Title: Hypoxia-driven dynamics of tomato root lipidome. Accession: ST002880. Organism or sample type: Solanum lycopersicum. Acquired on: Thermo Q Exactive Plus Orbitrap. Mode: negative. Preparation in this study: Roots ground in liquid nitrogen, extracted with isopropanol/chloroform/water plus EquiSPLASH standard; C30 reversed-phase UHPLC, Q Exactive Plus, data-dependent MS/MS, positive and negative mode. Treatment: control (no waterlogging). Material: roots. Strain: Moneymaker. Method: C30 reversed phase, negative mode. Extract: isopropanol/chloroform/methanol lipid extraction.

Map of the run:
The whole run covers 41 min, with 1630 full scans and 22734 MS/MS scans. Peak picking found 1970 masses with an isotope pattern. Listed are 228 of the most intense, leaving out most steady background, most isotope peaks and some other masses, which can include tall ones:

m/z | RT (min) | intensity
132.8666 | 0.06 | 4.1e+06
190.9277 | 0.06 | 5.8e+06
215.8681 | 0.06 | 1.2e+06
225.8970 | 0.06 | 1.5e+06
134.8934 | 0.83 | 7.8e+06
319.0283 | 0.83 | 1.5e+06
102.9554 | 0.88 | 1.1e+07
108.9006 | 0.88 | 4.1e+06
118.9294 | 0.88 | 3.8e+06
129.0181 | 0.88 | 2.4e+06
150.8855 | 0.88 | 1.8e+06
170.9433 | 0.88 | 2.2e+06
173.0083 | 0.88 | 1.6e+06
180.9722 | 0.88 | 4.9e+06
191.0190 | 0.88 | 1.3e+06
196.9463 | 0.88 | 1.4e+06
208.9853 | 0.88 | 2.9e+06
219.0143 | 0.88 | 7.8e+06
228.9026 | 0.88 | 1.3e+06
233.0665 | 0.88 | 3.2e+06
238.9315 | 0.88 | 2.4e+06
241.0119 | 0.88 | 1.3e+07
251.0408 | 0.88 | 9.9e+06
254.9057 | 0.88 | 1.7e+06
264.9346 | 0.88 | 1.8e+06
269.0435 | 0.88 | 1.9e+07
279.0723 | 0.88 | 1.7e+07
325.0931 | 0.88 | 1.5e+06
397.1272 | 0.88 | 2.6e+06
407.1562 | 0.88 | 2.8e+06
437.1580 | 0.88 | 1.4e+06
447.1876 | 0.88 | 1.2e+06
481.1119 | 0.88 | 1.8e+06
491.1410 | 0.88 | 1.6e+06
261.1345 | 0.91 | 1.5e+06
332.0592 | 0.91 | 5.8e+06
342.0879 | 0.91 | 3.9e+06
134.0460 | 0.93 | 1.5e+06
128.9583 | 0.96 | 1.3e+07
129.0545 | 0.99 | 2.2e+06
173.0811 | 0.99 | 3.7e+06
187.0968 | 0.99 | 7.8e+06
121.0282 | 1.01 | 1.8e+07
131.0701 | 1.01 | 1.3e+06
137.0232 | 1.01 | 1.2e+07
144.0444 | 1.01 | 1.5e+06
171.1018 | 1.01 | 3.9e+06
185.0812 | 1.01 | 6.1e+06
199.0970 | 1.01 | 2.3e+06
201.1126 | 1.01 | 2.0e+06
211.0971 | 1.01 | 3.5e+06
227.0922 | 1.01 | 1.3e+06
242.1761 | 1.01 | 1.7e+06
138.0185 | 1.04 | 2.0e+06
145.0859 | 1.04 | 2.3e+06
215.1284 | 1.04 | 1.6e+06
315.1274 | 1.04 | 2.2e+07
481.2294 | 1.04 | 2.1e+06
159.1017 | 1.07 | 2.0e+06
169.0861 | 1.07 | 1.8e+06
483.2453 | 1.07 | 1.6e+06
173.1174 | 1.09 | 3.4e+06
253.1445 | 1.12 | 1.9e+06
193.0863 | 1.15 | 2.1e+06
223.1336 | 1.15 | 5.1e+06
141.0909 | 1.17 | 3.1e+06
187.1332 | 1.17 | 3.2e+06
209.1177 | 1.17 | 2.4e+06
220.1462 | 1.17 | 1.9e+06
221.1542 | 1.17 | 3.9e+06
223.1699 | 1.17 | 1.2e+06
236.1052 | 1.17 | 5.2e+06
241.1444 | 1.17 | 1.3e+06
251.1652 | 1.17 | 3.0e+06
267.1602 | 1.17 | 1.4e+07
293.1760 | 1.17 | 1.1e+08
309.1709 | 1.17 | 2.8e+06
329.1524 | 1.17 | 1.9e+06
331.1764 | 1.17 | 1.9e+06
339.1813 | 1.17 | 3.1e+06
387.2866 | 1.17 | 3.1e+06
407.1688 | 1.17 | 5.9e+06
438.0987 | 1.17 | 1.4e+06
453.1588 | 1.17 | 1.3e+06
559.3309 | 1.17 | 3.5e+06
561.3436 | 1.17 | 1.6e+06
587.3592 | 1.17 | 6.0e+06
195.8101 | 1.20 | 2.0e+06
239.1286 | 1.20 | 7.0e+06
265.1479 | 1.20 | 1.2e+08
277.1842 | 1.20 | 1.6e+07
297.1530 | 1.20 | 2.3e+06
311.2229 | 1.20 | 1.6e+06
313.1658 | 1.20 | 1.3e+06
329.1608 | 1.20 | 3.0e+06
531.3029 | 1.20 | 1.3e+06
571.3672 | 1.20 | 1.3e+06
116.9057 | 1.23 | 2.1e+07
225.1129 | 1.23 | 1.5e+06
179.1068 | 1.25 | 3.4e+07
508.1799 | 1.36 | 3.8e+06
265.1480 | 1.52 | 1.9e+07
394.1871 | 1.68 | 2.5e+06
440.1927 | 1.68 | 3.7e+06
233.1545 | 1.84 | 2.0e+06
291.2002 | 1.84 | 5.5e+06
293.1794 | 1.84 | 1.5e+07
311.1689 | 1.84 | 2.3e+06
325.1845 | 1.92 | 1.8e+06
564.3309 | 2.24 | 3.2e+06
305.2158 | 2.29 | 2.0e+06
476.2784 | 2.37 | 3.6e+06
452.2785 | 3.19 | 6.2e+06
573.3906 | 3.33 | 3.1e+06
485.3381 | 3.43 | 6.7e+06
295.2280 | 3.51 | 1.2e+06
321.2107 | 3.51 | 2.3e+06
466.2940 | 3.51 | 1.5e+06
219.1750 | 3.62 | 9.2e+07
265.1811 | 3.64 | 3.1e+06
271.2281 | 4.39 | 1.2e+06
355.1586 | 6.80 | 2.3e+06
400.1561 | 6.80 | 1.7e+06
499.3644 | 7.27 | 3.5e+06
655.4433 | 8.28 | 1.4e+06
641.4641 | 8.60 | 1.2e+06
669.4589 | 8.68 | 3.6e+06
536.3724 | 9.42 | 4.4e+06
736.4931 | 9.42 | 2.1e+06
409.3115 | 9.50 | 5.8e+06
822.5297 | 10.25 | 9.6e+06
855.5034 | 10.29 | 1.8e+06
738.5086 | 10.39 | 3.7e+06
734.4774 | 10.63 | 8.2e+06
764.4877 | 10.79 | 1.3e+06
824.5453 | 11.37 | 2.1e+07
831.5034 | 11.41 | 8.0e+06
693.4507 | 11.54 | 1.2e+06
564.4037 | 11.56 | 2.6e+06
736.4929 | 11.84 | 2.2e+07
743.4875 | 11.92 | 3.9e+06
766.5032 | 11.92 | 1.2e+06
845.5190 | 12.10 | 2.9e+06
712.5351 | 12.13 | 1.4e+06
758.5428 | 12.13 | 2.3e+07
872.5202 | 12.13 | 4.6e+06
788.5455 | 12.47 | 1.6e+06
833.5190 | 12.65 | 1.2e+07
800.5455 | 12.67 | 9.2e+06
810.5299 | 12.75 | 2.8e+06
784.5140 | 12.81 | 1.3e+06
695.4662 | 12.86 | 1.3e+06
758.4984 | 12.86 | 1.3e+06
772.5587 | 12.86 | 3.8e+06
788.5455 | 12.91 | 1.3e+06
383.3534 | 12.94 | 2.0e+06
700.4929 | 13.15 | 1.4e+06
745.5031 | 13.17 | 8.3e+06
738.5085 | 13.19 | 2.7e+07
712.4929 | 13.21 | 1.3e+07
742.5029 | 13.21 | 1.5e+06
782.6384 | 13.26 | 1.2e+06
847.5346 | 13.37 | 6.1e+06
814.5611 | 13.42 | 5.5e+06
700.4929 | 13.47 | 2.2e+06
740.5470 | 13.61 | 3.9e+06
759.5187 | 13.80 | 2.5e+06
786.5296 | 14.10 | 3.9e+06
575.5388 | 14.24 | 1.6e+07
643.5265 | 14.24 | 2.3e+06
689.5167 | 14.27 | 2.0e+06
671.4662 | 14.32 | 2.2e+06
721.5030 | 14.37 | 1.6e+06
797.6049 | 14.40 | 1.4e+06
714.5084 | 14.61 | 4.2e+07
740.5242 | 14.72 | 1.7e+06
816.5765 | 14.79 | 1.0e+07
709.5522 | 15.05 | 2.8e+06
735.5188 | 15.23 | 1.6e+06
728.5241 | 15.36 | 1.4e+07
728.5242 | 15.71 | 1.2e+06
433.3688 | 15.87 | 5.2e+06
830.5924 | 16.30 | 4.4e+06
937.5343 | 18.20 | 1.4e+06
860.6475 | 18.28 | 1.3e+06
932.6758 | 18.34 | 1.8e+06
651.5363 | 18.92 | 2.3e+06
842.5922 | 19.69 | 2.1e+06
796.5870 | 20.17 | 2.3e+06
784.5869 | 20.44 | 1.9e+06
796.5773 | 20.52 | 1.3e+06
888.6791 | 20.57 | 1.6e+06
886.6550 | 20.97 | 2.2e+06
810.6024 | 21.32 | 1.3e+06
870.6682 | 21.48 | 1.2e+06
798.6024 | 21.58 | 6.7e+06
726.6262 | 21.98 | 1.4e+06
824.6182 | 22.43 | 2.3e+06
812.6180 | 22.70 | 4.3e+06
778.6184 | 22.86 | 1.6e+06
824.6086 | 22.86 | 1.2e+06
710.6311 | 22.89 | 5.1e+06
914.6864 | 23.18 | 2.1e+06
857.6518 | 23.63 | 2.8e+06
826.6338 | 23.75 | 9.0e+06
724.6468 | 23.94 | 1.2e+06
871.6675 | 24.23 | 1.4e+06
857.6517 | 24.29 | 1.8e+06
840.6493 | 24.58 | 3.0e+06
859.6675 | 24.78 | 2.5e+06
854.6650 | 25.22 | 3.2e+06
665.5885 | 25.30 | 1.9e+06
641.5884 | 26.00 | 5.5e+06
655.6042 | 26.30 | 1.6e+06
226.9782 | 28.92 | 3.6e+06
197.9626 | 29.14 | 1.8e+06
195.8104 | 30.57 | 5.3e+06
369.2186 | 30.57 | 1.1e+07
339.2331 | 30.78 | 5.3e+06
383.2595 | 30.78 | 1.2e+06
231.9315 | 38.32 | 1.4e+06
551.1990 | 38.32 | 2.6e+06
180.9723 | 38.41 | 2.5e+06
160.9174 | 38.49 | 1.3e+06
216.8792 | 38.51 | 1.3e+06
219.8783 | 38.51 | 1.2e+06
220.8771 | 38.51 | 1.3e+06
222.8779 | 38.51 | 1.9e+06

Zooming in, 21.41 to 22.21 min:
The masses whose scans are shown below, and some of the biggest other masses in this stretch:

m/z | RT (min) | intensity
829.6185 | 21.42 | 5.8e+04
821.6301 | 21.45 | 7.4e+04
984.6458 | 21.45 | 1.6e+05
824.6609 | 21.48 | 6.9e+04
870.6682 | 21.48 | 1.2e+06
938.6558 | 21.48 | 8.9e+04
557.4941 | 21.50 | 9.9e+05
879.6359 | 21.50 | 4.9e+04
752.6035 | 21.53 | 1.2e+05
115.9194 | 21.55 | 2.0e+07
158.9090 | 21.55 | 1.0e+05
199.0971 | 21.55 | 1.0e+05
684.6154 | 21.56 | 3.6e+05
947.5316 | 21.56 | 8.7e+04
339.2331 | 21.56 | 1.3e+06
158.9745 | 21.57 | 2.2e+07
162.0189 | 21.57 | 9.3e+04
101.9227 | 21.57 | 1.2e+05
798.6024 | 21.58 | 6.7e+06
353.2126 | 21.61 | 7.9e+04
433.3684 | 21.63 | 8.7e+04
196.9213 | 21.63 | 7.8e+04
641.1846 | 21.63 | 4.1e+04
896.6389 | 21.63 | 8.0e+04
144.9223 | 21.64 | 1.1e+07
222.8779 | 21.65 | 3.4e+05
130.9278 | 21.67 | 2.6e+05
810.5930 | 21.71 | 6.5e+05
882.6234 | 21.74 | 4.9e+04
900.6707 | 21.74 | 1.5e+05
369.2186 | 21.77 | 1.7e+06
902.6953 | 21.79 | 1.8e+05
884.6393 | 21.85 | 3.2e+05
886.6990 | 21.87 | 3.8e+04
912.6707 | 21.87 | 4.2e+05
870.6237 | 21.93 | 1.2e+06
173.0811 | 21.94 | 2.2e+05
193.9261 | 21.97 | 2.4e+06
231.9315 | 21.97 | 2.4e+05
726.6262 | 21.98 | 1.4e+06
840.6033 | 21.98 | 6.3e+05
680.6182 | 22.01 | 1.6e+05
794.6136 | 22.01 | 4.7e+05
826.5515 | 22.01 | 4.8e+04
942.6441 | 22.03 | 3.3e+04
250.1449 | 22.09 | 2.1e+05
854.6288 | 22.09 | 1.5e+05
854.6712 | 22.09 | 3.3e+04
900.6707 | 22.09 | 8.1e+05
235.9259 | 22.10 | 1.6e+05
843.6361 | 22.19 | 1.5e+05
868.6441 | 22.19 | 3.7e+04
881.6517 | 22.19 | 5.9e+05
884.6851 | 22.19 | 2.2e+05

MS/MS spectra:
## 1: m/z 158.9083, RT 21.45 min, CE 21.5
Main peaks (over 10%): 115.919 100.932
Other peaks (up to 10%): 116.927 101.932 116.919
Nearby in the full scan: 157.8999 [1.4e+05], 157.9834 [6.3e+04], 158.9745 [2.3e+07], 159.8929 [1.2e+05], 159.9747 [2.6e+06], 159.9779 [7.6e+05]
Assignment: Reads as inorganic or metal-containing ion. Estimated probability 0.80. The spectrum may be mixed.

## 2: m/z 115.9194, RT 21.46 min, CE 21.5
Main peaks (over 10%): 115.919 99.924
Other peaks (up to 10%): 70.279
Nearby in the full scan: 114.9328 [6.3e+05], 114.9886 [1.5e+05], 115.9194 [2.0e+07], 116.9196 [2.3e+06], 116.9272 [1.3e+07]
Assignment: Reads as inorganic or metal-containing ion. A better scan would help confirm this. Estimated probability 0.78.

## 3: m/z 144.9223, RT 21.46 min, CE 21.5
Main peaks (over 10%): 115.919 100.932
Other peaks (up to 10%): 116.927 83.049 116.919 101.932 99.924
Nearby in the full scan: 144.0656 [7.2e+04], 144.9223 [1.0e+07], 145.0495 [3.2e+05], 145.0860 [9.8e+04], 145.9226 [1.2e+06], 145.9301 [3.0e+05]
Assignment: Reads as inorganic or metal-containing ion. Estimated probability 0.80.

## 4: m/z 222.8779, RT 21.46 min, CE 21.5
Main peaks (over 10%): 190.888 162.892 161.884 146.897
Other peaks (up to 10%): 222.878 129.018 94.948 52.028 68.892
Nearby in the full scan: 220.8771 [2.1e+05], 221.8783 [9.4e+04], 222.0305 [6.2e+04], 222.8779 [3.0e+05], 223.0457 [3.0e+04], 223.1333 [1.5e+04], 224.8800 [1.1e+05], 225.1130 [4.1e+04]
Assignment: Reads as inorganic or metal-containing ion. Estimated probability 0.80.

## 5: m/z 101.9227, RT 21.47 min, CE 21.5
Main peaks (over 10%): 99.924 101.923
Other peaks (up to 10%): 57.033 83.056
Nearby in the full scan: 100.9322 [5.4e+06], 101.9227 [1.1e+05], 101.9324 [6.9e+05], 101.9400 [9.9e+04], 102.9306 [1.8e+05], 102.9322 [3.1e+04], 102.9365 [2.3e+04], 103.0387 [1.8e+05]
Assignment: Reads as inorganic or metal-containing ion. A better scan would help confirm this. Estimated probability 0.78. The spectrum may be mixed.

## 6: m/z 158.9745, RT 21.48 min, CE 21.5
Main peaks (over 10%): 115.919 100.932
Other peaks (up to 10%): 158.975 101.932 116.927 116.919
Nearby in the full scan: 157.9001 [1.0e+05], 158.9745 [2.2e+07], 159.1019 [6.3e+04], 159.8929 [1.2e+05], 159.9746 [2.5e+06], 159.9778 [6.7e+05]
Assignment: Reads as inorganic or metal-containing ion. Estimated probability 0.80.

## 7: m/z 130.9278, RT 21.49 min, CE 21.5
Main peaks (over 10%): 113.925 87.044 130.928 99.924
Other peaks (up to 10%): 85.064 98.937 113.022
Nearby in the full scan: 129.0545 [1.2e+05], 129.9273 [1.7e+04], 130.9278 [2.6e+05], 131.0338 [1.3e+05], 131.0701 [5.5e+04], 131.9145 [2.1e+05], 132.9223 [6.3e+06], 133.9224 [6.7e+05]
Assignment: Reads as inorganic or metal-containing ion. Estimated probability 0.80.

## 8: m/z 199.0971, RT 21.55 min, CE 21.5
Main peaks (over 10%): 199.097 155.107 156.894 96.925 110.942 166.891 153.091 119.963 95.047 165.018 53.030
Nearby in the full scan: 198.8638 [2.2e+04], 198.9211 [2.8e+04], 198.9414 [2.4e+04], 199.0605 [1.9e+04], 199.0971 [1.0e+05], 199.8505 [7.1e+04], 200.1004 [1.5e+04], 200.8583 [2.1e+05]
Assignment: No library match. No confident formula. Losses from the precursor: CO2 to 155.107, CH2O2 to 153.091.

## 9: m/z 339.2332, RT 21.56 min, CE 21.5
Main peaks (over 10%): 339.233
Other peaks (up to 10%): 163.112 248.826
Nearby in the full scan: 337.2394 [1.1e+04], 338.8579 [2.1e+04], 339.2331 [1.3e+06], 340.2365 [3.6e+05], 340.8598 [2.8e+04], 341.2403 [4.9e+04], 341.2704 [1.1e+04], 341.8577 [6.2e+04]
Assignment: Likely 2,2`-Methylenebis(6-tert-butyl-p-cresol), Cc1cc(Cc2cc(C)cc(C(C)(C)C)c2O)c(O)c(C(C)(C)C)c1 (C23H32O2, [M-H]-).

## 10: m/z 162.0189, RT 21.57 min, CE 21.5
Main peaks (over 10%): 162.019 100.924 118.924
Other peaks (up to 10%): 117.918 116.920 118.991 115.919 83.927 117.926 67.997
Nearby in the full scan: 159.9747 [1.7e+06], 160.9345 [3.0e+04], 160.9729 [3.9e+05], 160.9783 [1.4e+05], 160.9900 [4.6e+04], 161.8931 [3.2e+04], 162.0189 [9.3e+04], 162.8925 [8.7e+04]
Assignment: Reads as inorganic or metal-containing ion. Estimated probability 0.80.

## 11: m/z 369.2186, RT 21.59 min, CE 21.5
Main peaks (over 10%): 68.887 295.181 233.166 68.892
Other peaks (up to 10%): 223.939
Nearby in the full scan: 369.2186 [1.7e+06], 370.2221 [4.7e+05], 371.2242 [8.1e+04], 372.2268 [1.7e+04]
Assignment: Best ion formula, uncertain: C22H29N2O3-. A better scan would help confirm this.

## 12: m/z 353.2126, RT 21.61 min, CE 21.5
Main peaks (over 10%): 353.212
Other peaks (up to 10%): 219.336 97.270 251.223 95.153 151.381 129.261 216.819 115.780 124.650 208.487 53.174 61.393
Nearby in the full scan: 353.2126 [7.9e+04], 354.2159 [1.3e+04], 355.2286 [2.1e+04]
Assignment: Best ion formula, uncertain: C23H29O3-. A better scan would help confirm this.

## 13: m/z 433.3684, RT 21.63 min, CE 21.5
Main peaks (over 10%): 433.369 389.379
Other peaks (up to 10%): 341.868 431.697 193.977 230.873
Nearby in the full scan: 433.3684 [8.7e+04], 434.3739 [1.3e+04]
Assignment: Ion formula C28H49O3-; adduct and structure open. A better scan would help confirm this.

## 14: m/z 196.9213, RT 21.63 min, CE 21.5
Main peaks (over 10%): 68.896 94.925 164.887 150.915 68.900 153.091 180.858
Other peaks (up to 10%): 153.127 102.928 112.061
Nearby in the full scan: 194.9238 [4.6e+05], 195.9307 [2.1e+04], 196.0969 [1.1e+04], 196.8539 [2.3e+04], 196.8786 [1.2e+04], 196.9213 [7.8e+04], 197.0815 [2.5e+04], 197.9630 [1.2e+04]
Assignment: Reads as inorganic or metal-containing ion. Estimated probability 0.65.

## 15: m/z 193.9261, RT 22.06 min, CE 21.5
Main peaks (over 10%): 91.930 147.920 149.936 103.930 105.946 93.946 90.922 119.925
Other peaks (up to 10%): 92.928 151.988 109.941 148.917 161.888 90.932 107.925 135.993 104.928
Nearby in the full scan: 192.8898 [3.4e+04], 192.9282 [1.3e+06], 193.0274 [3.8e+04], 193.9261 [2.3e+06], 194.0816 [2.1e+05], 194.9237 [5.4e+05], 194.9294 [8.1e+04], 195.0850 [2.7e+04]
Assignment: Reads as inorganic or metal-containing ion. Estimated probability 0.80.

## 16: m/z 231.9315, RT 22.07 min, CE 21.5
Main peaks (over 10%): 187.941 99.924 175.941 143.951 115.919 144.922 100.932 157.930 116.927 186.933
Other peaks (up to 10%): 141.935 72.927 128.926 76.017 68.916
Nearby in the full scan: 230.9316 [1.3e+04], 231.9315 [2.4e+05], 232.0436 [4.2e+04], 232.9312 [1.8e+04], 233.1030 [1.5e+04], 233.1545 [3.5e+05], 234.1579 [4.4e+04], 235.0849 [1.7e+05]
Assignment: Reads as inorganic or metal-containing ion. Estimated probability 0.80.

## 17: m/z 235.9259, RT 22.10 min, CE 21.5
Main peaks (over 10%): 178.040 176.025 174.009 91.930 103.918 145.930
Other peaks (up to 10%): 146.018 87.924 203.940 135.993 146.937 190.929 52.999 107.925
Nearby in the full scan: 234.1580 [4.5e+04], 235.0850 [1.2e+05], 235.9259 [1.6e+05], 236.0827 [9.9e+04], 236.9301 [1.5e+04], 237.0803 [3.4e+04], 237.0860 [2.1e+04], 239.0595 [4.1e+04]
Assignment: Reads as inorganic or metal-containing ion. Estimated probability 0.80.

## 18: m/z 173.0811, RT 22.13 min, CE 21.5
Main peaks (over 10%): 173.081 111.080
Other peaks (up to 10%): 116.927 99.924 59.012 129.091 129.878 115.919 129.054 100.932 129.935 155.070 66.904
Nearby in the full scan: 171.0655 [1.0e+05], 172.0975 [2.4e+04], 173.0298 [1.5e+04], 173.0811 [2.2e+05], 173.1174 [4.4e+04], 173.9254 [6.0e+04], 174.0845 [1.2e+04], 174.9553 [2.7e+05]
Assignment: Reads as inorganic or metal-containing ion. A better scan would help confirm this. Estimated probability 0.78.

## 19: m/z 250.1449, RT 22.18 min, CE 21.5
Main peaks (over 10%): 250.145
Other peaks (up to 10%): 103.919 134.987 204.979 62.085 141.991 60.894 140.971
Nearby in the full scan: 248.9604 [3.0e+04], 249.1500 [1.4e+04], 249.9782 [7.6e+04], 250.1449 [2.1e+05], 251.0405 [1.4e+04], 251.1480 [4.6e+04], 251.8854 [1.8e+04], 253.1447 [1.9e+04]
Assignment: Reads as inorganic or metal-containing ion. A better scan would help confirm this. Estimated probability 0.78.

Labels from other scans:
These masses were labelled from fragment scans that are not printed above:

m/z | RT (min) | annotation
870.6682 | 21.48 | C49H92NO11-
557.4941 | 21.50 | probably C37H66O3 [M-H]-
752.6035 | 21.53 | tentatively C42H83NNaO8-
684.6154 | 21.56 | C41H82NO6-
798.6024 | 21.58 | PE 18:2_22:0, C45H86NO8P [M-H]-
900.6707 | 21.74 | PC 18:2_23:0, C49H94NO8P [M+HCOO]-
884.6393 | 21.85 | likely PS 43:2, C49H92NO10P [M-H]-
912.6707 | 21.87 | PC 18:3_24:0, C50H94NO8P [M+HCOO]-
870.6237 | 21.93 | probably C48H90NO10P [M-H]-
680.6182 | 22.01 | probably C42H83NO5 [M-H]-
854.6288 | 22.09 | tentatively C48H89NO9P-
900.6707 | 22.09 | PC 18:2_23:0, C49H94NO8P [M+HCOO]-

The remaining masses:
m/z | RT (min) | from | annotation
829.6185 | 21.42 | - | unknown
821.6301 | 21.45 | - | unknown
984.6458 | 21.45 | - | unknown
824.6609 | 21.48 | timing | probably [M-H]- of the molecule that gives 870.6682 (C48H91NO9)
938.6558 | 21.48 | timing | probably [M+HCOO+HCOONa]- of the molecule that gives 870.6682 (C48H91NO9)
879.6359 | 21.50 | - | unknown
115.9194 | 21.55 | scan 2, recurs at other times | probably an inorganic or metal-containing ion (perhaps background, or a peak's tail)
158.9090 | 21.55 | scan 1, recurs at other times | probably an inorganic or metal-containing ion (perhaps background, or a peak's tail)
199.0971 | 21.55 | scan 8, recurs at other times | unknown (perhaps background, or a peak's tail)
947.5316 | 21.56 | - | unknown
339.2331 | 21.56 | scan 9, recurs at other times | likely 2,2`-Methylenebis(6-tert-butyl-p-cresol), C23H32O2 [M-H]-, usually a lab contaminant (perhaps background, or a peak's tail)
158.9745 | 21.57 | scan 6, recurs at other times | probably an inorganic or metal-containing ion (perhaps background, or a peak's tail)
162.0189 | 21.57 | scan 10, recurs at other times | probably an inorganic or metal-containing ion (perhaps background, or a peak's tail)
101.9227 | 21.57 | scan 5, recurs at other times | probably an inorganic or metal-containing ion (perhaps background, or a peak's tail)
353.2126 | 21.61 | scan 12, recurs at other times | tentatively C23H29O3- (perhaps background, or a peak's tail)
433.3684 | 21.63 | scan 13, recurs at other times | probably C28H49O3- (perhaps background, or a peak's tail)
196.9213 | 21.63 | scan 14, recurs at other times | probably an inorganic or metal-containing ion (perhaps background, or a peak's tail)
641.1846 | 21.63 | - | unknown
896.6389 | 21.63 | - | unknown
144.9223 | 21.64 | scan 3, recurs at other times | probably an inorganic or metal-containing ion (perhaps background, or a peak's tail)
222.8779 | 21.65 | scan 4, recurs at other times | probably an inorganic or metal-containing ion (perhaps background, or a peak's tail)
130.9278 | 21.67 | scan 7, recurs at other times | probably an inorganic or metal-containing ion (perhaps background, or a peak's tail)
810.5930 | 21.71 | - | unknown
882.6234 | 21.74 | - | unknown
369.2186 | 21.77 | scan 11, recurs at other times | tentatively C22H29N2O3- (perhaps background, or a peak's tail)
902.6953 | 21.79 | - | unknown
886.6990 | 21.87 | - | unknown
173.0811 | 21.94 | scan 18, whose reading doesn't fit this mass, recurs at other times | unknown (perhaps background, or a peak's tail)
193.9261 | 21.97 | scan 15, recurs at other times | probably an inorganic or metal-containing ion (perhaps background, or a peak's tail)
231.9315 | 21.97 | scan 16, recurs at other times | probably an inorganic or metal-containing ion (perhaps background, or a peak's tail)
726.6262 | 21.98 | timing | probably [M+HCOO]- of the molecule that gives 680.6182 (C42H83NO5)
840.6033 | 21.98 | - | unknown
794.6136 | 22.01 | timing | probably [M+CF3COO]- of the molecule that gives 680.6182 (C42H83NO5)
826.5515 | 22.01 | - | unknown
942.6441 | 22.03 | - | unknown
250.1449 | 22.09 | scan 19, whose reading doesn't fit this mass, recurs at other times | unknown (perhaps background, or a peak's tail)
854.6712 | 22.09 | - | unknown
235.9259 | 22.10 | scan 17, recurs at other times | probably an inorganic or metal-containing ion (perhaps background, or a peak's tail)
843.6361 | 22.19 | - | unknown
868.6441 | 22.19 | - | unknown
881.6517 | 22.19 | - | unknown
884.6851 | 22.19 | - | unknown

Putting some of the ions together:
- At 21.48 min, 3 masses probably come from one molecule, C48H91NO9: 870.6682 [M+HCOO]-, 824.6609 [M-H]- and 938.6558 [M+HCOO+HCOONa]-.
- At 22.01 min, 3 masses probably come from one molecule, C42H83NO5: 680.6182 [M-H]-, 726.6262 [M+HCOO]- and 794.6136 [M+CF3COO]-.